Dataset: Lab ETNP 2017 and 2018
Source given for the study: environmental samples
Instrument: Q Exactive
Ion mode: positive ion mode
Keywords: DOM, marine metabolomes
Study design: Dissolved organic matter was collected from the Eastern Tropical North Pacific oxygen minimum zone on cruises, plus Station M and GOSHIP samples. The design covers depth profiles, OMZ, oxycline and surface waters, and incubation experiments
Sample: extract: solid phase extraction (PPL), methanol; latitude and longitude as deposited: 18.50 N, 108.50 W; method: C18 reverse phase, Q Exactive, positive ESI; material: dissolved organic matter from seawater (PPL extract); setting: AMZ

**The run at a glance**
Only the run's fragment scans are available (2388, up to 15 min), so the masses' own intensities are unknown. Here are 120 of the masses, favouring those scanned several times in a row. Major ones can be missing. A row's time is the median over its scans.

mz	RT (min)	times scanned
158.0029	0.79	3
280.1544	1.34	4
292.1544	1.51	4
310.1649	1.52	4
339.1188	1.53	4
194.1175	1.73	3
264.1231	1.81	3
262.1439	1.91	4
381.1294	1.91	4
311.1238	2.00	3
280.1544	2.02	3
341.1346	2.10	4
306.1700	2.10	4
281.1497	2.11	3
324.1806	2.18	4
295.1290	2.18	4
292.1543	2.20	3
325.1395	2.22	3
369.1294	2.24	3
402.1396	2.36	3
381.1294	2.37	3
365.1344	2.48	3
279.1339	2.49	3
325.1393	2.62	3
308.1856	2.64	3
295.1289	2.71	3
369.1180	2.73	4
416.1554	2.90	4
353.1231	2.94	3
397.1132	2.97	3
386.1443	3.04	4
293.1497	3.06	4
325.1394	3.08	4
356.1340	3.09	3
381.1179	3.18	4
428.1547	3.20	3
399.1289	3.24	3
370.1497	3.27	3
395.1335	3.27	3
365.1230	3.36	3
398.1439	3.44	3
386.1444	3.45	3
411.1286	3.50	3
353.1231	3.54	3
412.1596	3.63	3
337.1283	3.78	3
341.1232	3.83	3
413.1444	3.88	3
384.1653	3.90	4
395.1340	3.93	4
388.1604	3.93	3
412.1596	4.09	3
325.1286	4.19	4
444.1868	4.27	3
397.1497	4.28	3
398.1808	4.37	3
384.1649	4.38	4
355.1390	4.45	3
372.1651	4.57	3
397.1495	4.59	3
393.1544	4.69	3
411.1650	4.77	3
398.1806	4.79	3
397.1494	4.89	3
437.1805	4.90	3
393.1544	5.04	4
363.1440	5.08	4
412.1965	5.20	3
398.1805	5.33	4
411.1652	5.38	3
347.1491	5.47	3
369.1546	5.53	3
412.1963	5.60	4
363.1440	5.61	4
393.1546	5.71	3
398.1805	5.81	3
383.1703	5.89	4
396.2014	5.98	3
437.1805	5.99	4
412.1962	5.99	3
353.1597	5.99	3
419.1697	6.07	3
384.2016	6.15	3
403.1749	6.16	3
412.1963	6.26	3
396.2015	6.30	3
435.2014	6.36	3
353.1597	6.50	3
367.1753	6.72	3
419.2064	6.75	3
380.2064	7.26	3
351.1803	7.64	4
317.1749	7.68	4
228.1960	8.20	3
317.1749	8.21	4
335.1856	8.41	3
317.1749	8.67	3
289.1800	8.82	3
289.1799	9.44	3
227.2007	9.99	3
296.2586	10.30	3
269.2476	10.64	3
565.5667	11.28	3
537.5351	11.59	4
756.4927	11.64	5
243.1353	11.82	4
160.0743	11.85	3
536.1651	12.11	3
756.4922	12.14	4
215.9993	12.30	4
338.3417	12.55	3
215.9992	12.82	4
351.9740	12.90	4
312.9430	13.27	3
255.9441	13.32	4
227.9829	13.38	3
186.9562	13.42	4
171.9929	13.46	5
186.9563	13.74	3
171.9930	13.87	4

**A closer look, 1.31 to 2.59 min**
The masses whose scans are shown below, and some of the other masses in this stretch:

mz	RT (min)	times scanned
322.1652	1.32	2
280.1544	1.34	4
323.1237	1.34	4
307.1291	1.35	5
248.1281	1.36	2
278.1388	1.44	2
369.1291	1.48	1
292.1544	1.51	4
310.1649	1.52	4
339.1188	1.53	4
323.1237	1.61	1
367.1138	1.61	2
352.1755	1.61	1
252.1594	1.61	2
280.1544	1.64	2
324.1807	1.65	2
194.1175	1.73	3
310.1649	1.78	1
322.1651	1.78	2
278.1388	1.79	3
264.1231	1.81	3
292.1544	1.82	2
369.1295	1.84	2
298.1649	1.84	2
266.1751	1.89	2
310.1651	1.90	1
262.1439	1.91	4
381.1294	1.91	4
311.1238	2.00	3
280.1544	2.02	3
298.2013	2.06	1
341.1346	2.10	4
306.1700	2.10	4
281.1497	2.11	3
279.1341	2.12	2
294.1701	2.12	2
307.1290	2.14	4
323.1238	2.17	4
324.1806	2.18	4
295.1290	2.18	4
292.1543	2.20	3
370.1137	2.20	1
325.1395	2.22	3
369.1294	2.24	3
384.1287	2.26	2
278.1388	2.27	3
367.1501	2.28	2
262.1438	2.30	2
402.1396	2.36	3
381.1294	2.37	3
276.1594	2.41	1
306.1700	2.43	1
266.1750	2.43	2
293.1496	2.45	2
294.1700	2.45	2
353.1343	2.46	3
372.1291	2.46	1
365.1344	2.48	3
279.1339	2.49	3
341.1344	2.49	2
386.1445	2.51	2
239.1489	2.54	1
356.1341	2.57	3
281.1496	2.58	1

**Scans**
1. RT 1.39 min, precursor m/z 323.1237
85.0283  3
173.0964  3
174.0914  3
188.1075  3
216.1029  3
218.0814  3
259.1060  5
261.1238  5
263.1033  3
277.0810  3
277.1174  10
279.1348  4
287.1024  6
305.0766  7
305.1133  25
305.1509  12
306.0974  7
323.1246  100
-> The ion is C15H19N2O6+.
Assigned peaks: 323.1246 C15H19N2O6+ (precursor); 306.0974 C15H16NO6+ (loss of NH3); 305.1133 C15H17N2O5+ (loss of H2O); 287.1024 C15H15N2O4+ (loss of 2 H2O); 279.1348 C14H19N2O4+ (loss of CO2); 263.1033 C13H15N2O4+ (loss of C2H4O2); 261.1238 C14H17N2O3+ (loss of CH2O3); 259.1060 C11H17NO6+•; 218.0814 C12H12NO3+; 216.1029 C13H14NO2+; 188.1075 C12H14NO+; 174.0914 C11H12NO+; 173.0964 C12H13O+; 85.0283 C4H5O2+

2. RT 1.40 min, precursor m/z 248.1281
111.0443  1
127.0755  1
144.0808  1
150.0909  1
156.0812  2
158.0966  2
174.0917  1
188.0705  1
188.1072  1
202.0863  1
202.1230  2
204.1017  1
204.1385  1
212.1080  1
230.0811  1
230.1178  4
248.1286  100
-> The ion is C14H18NO3+.
Assigned peaks: 248.1286 C14H18NO3+ (precursor); 230.1178 C14H16NO2+ (loss of H2O); 212.1080 C14H14NO+ (loss of 2 H2O); 204.1385 C13H18NO+ (loss of CO2); 204.1017 C12H14NO2+ (loss of C2H4O); 202.1230 C13H16NO+ (loss of CH2O2); 202.0863 C12H12NO2+ (loss of C2H6O); 188.1072 C12H14NO+ (loss of C2H4O2); 188.0705 C11H10NO2+ (loss of C3H8O); 174.0917 C11H12NO+ (loss of C3H6O2); 158.0966 C11H12N+ (loss of C3H6O3); 156.0812 C11H10N+ (loss of C3H8O3); 150.0909 C9H12NO+ (loss of C5H6O2); 144.0808 C10H10N+; 127.0755 C7H11O2+; 111.0443 C6H7O2+

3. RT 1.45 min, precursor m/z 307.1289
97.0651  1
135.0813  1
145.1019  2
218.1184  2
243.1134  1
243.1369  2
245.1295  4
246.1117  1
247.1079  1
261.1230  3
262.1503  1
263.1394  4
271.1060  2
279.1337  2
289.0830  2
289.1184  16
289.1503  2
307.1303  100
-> The ion is C15H19N2O5+.
Assigned peaks: 307.1303 C15H19N2O5+ (precursor); 289.1184 C15H17N2O4+ (loss of H2O); 279.1337 C14H19N2O4+ (loss of CO); 263.1394 C14H19N2O3+ (loss of CO2); 261.1230 C14H17N2O3+ (loss of CH2O2); 247.1079 C13H15N2O3+ (loss of C2H4O2); 246.1117 C14H16NO3+ (loss of CH3NO2); 245.1295 C14H17N2O2+ (loss of CH2O3); 243.1134 C14H15N2O2+ (loss of CH2O2 + H2O); 218.1184 C13H16NO2+ (loss of C2H3NO3); 145.1019 C11H13+; 135.0813 C9H11O+; 97.0651 C6H9O+

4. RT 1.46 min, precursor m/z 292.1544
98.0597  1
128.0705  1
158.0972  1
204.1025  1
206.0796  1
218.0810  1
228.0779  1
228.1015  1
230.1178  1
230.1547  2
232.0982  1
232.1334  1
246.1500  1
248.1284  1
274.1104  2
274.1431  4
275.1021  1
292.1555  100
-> The ion is C16H22NO4+.
Assigned peaks: 292.1555 C16H22NO4+ (precursor); 274.1431 C16H20NO3+ (loss of H2O); 248.1284 C14H18NO3+ (loss of C2H4O); 246.1500 C15H20NO2+ (loss of CH2O2); 232.1334 C14H18NO2+ (loss of C2H4O2); 230.1547 C15H20NO+ (loss of CH2O3); 230.1178 C14H16NO2+ (loss of C2H6O2); 228.1015 C14H14NO2+; 228.0779 C14H12O3+•; 218.0810 C12H12NO3+ (loss of C4H10O); 204.1025 C12H14NO2+ (loss of C4H8O2); 158.0972 C11H12N+; 128.0705 C6H10NO2+; 98.0597 C5H8NO+
Possible structures for C16H21NO4 [M+H]+ (probability): 8% O=C1CC2=C(CCCN3CCC4=CC(O)C(O)CC423)CO1 (in silico); 4% O=C1C=C2C(O)(CCCN3CCC4=CCC(O)CC423)CO1; 88% none of these

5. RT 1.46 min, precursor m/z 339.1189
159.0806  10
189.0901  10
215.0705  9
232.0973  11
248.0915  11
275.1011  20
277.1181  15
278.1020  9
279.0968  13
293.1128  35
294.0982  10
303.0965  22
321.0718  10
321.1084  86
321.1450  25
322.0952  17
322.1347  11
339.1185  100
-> Ion C15H19N2O7+, likely [M+H]+ of C15H18N2O7; structure open.
Assigned peaks: 339.1185 C15H19N2O7+ (precursor); 321.1084 C15H17N2O6+ (loss of H2O); 294.0982 C14H16NO6+ (loss of CH3NO); 293.1128 C14H17N2O5+ (loss of CH2O2); 279.0968 C13H15N2O5+ (loss of C2H4O2); 278.1020 C14H16NO5+ (loss of CH3NO2); 277.1181 C14H17N2O4+ (loss of CH2O3); 275.1011 C11H17NO7+•; 248.0915 C13H14NO4+ (loss of C2H5NO3); 232.0973 C13H14NO3+; 215.0705 C13H11O3+; 159.0806 C11H11O+

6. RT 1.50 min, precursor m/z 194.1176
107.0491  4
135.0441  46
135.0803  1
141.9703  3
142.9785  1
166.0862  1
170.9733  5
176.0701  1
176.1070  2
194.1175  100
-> The ion is C11H16NO2+.
Assigned peaks: 194.1175 C11H16NO2+ (precursor); 135.0441 C8H7O2+ (loss of C3H9N); 107.0491 C7H7O+ (loss of C4H9NO)

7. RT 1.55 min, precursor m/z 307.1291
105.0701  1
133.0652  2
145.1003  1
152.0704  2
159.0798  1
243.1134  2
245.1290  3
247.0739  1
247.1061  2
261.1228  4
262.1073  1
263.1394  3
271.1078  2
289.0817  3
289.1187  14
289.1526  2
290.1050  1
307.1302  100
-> The ion is C15H19N2O5+.
Assigned peaks: 307.1302 C15H19N2O5+ (precursor); 289.1187 C15H17N2O4+ (loss of H2O); 271.1078 C15H15N2O3+ (loss of 2 H2O); 263.1394 C14H19N2O3+ (loss of CO2); 262.1073 C14H16NO4+ (loss of CH3NO); 261.1228 C14H17N2O3+ (loss of CH2O2); 245.1290 C14H17N2O2+ (loss of CH2O3); 243.1134 C14H15N2O2+ (loss of CH2O2 + H2O); 159.0798 C11H11O+; 152.0704 C8H10NO2+; 145.1003 C11H13+; 133.0652 C9H9O+; 105.0701 C8H9+

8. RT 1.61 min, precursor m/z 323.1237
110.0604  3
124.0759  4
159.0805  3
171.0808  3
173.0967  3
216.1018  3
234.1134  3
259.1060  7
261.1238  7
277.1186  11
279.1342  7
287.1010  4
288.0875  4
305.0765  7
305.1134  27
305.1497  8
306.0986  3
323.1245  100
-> The ion is C15H19N2O6+.
Assigned peaks: 323.1245 C15H19N2O6+ (precursor); 305.1134 C15H17N2O5+ (loss of H2O); 288.0875 C15H14NO5+ (loss of H2O + NH3); 279.1342 C14H19N2O4+ (loss of CO2); 277.1186 C14H17N2O4+ (loss of CH2O2); 261.1238 C14H17N2O3+ (loss of CH2O3); 259.1060 C11H17NO6+•; 234.1134 C13H16NO3+ (loss of C2H3NO3); 216.1018 C13H14NO2+; 173.0967 C12H13O+; 171.0808 C12H11O+; 159.0805 C11H11O+; 124.0759 C7H10NO+; 110.0604 C6H8NO+

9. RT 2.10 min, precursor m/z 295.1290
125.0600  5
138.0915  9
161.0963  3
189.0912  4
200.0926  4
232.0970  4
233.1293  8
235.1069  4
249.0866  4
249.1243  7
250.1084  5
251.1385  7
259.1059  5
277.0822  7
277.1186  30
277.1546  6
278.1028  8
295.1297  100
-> The ion is C14H19N2O5+.
Assigned peaks: 295.1297 C14H19N2O5+ (precursor); 278.1028 C14H16NO5+ (loss of NH3); 277.1186 C14H17N2O4+ (loss of H2O); 251.1385 C13H19N2O3+ (loss of CO2); 250.1084 C13H16NO4+ (loss of CH3NO); 249.1243 C13H17N2O3+ (loss of CH2O2); 249.0866 C12H13N2O4+ (loss of C2H6O); 235.1069 C12H15N2O3+ (loss of C2H4O2); 233.1293 C13H17N2O2+ (loss of CH2O3); 232.0970 C13H14NO3+ (loss of CH5NO2); 200.0926 C9H14NO4+ (loss of C5H5NO); 189.0912 C12H13O2+; 161.0963 C11H13O+; 138.0915 C8H12NO+; 125.0600 C7H9O2+

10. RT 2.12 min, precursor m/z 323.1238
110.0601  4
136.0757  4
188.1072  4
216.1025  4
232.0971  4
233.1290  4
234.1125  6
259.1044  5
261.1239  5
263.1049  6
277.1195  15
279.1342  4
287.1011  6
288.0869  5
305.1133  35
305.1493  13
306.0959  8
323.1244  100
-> The ion is C15H19N2O6+.
Assigned peaks: 323.1244 C15H19N2O6+ (precursor); 305.1133 C15H17N2O5+ (loss of H2O); 288.0869 C15H14NO5+ (loss of H2O + NH3); 279.1342 C14H19N2O4+ (loss of CO2); 261.1239 C14H17N2O3+ (loss of CH2O3); 259.1044 C11H17NO6+•; 234.1125 C13H16NO3+ (loss of C2H3NO3); 233.1290 C13H17N2O2+ (loss of C2H2O4); 232.0971 C13H14NO3+ (loss of C2H5NO3); 216.1025 C13H14NO2+; 188.1072 C12H14NO+; 136.0757 C8H10NO+; 110.0601 C6H8NO+

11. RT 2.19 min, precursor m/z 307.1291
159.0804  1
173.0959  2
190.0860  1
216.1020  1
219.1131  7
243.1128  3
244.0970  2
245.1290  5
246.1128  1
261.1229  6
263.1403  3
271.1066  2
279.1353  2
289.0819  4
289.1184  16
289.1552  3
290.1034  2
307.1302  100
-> The ion is C15H19N2O5+.
Assigned peaks: 307.1302 C15H19N2O5+ (precursor); 290.1034 C15H16NO5+ (loss of NH3); 289.1184 C15H17N2O4+ (loss of H2O); 261.1229 C14H17N2O3+ (loss of CH2O2); 246.1128 C14H16NO3+ (loss of CH3NO2); 245.1290 C14H17N2O2+ (loss of CH2O3); 244.0970 C14H14NO3+ (loss of CH5NO2); 243.1128 C14H15N2O2+ (loss of CH2O2 + H2O); 219.1131 C12H15N2O2+ (loss of C3H4O3); 216.1020 C13H14NO2+ (loss of C2H5NO3); 190.0860 C11H12NO2+; 173.0959 C12H13O+; 159.0804 C11H11O+

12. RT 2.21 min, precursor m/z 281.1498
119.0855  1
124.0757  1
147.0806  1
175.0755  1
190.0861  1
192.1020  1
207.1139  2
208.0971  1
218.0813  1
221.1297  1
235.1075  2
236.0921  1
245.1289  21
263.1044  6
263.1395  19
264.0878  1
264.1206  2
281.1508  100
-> The ion is C14H21N2O4+.
Assigned peaks: 281.1508 C14H21N2O4+ (precursor); 263.1395 C14H19N2O3+ (loss of H2O); 245.1289 C14H17N2O2+ (loss of 2 H2O); 236.0921 C12H14NO4+ (loss of C2H7N); 235.1075 C12H15N2O3+ (loss of C2H6O); 218.0813 C12H12NO3+; 208.0971 C11H14NO3+ (loss of C3H7NO); 207.1139 C11H15N2O2+ (loss of C3H6O2); 192.1020 C11H14NO2+ (loss of C3H7NO2); 190.0861 C11H12NO2+ (loss of C3H9NO2); 175.0755 C11H11O2+; 147.0806 C10H11O+; 124.0757 C7H10NO+; 119.0855 C9H11+
Possible structures for C14H20N2O4 [M+H]+ (probability): 16% NCCCC(NC(Cc1ccccc1)C(=O)O)C(=O)O; 9% 2,5-bis(propylamino)terephthalic acid, CCCNc1cc(C(=O)O)c(NCCC)cc1C(=O)O; 75% none of these

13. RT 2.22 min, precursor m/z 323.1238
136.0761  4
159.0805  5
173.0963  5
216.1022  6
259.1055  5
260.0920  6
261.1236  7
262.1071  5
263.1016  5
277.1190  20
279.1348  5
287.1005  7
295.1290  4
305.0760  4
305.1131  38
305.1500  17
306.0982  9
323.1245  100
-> The ion is C15H19N2O6+.
Assigned peaks: 323.1245 C15H19N2O6+ (precursor); 306.0982 C15H16NO6+ (loss of NH3); 305.1131 C15H17N2O5+ (loss of H2O); 295.1290 C14H19N2O5+ (loss of CO); 279.1348 C14H19N2O4+ (loss of CO2); 277.1190 C14H17N2O4+ (loss of CH2O2); 262.1071 C14H16NO4+ (loss of CH3NO2); 261.1236 C14H17N2O3+ (loss of CH2O3); 260.0920 C14H14NO4+ (loss of CH5NO2); 259.1055 C11H17NO6+•; 216.1022 C13H14NO2+; 173.0963 C12H13O+; 159.0805 C11H11O+; 136.0761 C8H10NO+

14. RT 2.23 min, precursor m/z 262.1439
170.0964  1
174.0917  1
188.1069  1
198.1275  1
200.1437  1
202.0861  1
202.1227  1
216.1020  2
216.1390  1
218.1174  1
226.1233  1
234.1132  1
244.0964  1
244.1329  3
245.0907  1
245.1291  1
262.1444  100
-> The ion is C15H20NO3+.
Assigned peaks: 262.1444 C15H20NO3+ (precursor); 244.1329 C15H18NO2+ (loss of H2O); 234.1132 C13H16NO3+ (loss of C2H4); 226.1233 C15H16NO+ (loss of 2 H2O); 218.1174 C13H16NO2+ (loss of C2H4O); 216.1390 C14H18NO+ (loss of CH2O2); 216.1020 C13H14NO2+ (loss of C2H6O); 202.1227 C13H16NO+ (loss of C2H4O2); 202.0861 C12H12NO2+ (loss of C3H8O); 200.1437 C14H18N+ (loss of CH2O3); 198.1275 C14H16N+ (loss of CH2O2 + H2O); 188.1069 C12H14NO+ (loss of C3H6O2); 174.0917 C11H12NO+ (loss of C4H8O2); 170.0964 C12H12N+ (loss of C3H8O3)

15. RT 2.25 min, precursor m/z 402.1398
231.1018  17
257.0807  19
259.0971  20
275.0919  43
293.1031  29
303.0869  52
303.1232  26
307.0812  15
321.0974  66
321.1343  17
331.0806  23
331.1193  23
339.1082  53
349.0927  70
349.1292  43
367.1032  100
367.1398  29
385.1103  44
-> The ion is C17H24NO10+.
Assigned peaks: 367.1032 C17H19O9+ (loss of H2O + NH3); 349.0927 C17H17O8+ (loss of 2 H2O + NH3); 339.1082 C16H19O8+ (loss of CH5NO2); 331.0806 C17H15O7+; 321.0974 C16H17O7+; 307.0812 C15H15O7+; 303.0869 C16H15O6+; 293.1031 C15H17O6+; 275.0919 C15H15O5+; 259.0971 C15H15O4+; 257.0807 C15H13O4+; 231.1018 C14H15O3+

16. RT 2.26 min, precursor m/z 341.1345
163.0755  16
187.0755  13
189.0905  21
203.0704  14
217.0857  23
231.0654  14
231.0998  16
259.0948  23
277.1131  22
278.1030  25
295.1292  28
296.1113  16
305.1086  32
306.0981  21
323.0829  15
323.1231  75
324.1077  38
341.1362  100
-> The ion is C15H21N2O7+.
Assigned peaks: 341.1362 C15H21N2O7+ (precursor); 324.1077 C15H18NO7+ (loss of NH3); 323.1231 C15H19N2O6+ (loss of H2O); 306.0981 C15H16NO6+ (loss of H2O + NH3); 295.1292 C14H19N2O5+ (loss of CH2O2); 278.1030 C14H16NO5+ (loss of CH5NO2); 231.0654 C13H11O4+; 217.0857 C13H13O3+; 203.0704 C12H11O3+; 189.0905 C12H13O2+; 187.0755 C12H11O2+; 163.0755 C10H11O2+

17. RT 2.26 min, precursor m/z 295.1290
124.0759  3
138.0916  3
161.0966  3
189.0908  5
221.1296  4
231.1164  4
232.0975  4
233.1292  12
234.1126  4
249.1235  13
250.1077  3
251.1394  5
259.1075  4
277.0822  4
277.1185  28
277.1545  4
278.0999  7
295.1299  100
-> The ion is C14H19N2O5+.
Assigned peaks: 295.1299 C14H19N2O5+ (precursor); 277.1185 C14H17N2O4+ (loss of H2O); 259.1075 C14H15N2O3+ (loss of 2 H2O); 251.1394 C13H19N2O3+ (loss of CO2); 250.1077 C13H16NO4+ (loss of CH3NO); 249.1235 C13H17N2O3+ (loss of CH2O2); 234.1126 C13H16NO3+ (loss of CH3NO2); 233.1292 C13H17N2O2+ (loss of CH2O3); 232.0975 C13H14NO3+ (loss of CH5NO2); 221.1296 C12H17N2O2+ (loss of C2H2O3); 189.0908 C12H13O2+; 161.0966 C11H13O+; 138.0916 C8H12NO+; 124.0759 C7H10NO+

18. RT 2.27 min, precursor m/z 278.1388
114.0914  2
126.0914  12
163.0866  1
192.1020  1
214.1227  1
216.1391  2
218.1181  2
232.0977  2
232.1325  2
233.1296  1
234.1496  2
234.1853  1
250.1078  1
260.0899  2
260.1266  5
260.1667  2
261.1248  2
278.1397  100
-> The ion is C15H20NO4+.
Assigned peaks: 278.1397 C15H20NO4+ (precursor); 250.1078 C13H16NO4+ (loss of C2H4); 234.1496 C14H20NO2+ (loss of CO2); 232.1325 C14H18NO2+ (loss of CH2O2); 232.0977 C13H14NO3+ (loss of C2H6O); 218.1181 C13H16NO2+ (loss of C2H4O2); 216.1391 C14H18NO+ (loss of CH2O3); 214.1227 C14H16NO+ (loss of CH2O2 + H2O); 192.1020 C11H14NO2+ (loss of C4H6O2); 126.0914 C7H12NO+; 114.0914 C6H12NO+

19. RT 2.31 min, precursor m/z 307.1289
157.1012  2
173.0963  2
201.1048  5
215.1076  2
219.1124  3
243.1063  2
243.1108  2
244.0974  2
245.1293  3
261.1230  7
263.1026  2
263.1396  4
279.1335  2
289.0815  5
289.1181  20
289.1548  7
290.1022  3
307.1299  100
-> The ion is C15H19N2O5+.
Assigned peaks: 307.1299 C15H19N2O5+ (precursor); 290.1022 C15H16NO5+ (loss of NH3); 289.1181 C15H17N2O4+ (loss of H2O); 279.1335 C14H19N2O4+ (loss of CO); 263.1396 C14H19N2O3+ (loss of CO2); 263.1026 C13H15N2O4+ (loss of C2H4O); 261.1230 C14H17N2O3+ (loss of CH2O2); 245.1293 C14H17N2O2+ (loss of CH2O3); 244.0974 C14H14NO3+ (loss of CH5NO2); 243.1108 C11H17NO5+•; 219.1124 C12H15N2O2+ (loss of C3H4O3); 215.1076 C14H15O2+ (loss of CH4N2O3); 173.0963 C12H13O+; 157.1012 C12H13+

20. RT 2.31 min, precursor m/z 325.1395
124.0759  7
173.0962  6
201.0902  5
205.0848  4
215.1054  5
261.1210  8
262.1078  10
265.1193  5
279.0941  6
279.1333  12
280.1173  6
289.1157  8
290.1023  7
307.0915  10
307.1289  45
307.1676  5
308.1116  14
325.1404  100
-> The ion is C15H21N2O6+.
Assigned peaks: 325.1404 C15H21N2O6+ (precursor); 307.1289 C15H19N2O5+ (loss of H2O); 290.1023 C15H16NO5+ (loss of H2O + NH3); 280.1173 C14H18NO5+ (loss of CH3NO); 279.1333 C14H19N2O4+ (loss of CH2O2); 265.1193 C13H17N2O4+ (loss of C2H4O2); 262.1078 C14H16NO4+ (loss of CH5NO2); 201.0902 C13H13O2+; 173.0962 C12H13O+; 124.0759 C7H10NO+

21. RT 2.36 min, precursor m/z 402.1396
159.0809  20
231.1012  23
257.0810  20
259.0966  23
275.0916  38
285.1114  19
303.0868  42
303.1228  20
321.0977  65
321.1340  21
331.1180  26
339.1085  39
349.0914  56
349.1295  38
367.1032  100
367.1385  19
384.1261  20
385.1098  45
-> The ion is C17H24NO10+.
Assigned peaks: 367.1032 C17H19O9+ (loss of H2O + NH3); 349.0914 C17H17O8+ (loss of 2 H2O + NH3); 339.1085 C16H19O8+ (loss of CH5NO2); 321.0977 C16H17O7+; 303.0868 C16H15O6+; 275.0916 C15H15O5+; 259.0966 C15H15O4+; 257.0810 C15H13O4+; 231.1012 C14H15O3+; 159.0809 C11H11O+

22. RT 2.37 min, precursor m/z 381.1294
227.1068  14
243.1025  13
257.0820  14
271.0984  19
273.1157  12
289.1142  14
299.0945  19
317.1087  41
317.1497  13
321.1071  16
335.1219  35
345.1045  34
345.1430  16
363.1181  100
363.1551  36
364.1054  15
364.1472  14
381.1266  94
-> Neutral losses: H2O to 363.1181.

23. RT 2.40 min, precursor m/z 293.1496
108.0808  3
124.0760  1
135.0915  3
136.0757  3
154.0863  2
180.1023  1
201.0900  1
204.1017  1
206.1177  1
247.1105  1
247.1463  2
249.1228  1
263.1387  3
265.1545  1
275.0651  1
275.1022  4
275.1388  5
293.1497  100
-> Ion C15H21N2O4+, likely [M+H]+ of C15H20N2O4; structure open.
Assigned peaks: 293.1497 C15H21N2O4+ (precursor); 275.1388 C15H19N2O3+ (loss of H2O); 265.1545 C14H21N2O3+ (loss of CO); 263.1387 C14H19N2O3+ (loss of CH2O); 249.1228 C13H17N2O3+ (loss of C2H4O); 206.1177 C12H16NO2+ (loss of C3H5NO2); 204.1017 C12H14NO2+ (loss of C3H7NO2); 180.1023 C10H14NO2+; 154.0863 C8H12NO2+; 136.0757 C8H10NO+; 135.0915 C8H11N2+; 124.0760 C7H10NO+; 108.0808 C7H10N+

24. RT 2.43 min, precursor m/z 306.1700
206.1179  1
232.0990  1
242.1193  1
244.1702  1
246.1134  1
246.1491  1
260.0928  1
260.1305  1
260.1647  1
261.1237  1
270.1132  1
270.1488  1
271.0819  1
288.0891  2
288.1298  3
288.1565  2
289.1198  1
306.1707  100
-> The ion is C17H24NO4+. A better scan would help confirm this.

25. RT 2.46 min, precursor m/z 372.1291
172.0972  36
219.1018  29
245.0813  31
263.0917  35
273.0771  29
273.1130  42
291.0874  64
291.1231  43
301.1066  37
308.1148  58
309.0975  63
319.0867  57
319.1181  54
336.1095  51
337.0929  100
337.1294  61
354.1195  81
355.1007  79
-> The ion is C16H22NO9+.
Assigned peaks: 354.1195 C16H20NO8+ (loss of H2O); 337.0929 C16H17O8+ (loss of H2O + NH3); 309.0975 C15H17O7+ (loss of CH5NO2); 291.0874 C15H15O6+; 263.0917 C14H15O5+; 245.0813 C14H13O4+; 219.1018 C13H15O3+; 172.0972 C8H14NO3+

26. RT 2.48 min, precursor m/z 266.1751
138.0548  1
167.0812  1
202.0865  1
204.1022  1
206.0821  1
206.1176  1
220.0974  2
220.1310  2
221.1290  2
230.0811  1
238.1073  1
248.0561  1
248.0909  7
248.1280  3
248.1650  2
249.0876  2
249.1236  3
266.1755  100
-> The ion is C15H24NO3+.

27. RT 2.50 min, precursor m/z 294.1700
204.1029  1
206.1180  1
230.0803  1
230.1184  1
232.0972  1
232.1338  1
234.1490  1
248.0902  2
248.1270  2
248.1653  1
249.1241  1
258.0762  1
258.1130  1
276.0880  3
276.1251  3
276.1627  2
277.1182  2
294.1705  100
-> Best ion formula, uncertain: C16H24NO4+.

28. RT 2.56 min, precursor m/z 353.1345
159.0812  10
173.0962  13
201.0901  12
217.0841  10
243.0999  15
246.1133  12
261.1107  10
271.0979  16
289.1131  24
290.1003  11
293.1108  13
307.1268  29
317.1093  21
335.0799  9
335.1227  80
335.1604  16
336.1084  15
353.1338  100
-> Best ion formula, uncertain: C16H21N2O7+. A better scan would help confirm this.

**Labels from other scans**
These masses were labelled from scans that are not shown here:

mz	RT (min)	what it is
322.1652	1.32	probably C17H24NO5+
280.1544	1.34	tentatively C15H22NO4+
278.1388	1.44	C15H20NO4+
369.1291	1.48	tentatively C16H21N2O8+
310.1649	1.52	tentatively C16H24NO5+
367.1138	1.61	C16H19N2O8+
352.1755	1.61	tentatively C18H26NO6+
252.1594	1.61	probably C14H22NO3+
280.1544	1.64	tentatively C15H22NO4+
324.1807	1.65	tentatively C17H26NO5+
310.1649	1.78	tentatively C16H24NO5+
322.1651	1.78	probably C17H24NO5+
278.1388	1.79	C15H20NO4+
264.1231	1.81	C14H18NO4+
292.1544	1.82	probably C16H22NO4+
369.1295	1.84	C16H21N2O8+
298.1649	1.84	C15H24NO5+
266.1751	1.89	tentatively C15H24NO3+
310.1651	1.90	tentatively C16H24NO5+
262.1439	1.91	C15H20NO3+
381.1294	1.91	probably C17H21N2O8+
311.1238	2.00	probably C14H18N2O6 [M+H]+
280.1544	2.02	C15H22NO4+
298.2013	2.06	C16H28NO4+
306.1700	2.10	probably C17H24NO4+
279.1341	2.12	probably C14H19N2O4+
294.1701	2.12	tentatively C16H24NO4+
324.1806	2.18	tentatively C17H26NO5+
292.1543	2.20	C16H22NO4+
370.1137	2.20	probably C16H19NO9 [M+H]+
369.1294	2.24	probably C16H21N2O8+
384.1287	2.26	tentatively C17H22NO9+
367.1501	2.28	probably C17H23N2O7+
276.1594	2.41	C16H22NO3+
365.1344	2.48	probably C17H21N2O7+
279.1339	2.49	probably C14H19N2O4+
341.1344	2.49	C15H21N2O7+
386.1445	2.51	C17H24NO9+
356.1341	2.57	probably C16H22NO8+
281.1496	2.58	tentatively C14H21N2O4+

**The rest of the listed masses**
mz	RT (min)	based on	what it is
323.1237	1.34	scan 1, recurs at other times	C15H19N2O6+ (perhaps background, or a peak's tail)
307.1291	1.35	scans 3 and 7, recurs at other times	C15H19N2O5+ (perhaps background, or a peak's tail)
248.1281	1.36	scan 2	C14H18NO3+
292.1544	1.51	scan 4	C16H22NO4+
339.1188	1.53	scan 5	probably C15H18N2O7 [M+H]+
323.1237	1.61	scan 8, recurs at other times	C15H19N2O6+ (perhaps background, or a peak's tail)
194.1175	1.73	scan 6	C11H16NO2+
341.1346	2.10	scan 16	C15H21N2O7+
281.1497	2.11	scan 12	C14H21N2O4+
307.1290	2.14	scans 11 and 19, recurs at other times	C15H19N2O5+ (perhaps background, or a peak's tail)
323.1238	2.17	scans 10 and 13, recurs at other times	C15H19N2O6+ (perhaps background, or a peak's tail)
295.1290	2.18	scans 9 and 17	C14H19N2O5+
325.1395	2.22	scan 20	C15H21N2O6+
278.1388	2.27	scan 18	C15H20NO4+
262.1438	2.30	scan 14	C15H20NO3+
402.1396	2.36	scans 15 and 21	C17H24NO10+
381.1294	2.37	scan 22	unknown
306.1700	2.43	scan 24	probably C17H24NO4+
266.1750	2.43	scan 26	probably C15H24NO3+
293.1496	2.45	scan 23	probably C15H20N2O4 [M+H]+
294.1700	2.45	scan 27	tentatively C16H24NO4+
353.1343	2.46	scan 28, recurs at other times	tentatively C16H21N2O7+ (perhaps background, or a peak's tail)
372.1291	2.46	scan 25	C16H22NO9+
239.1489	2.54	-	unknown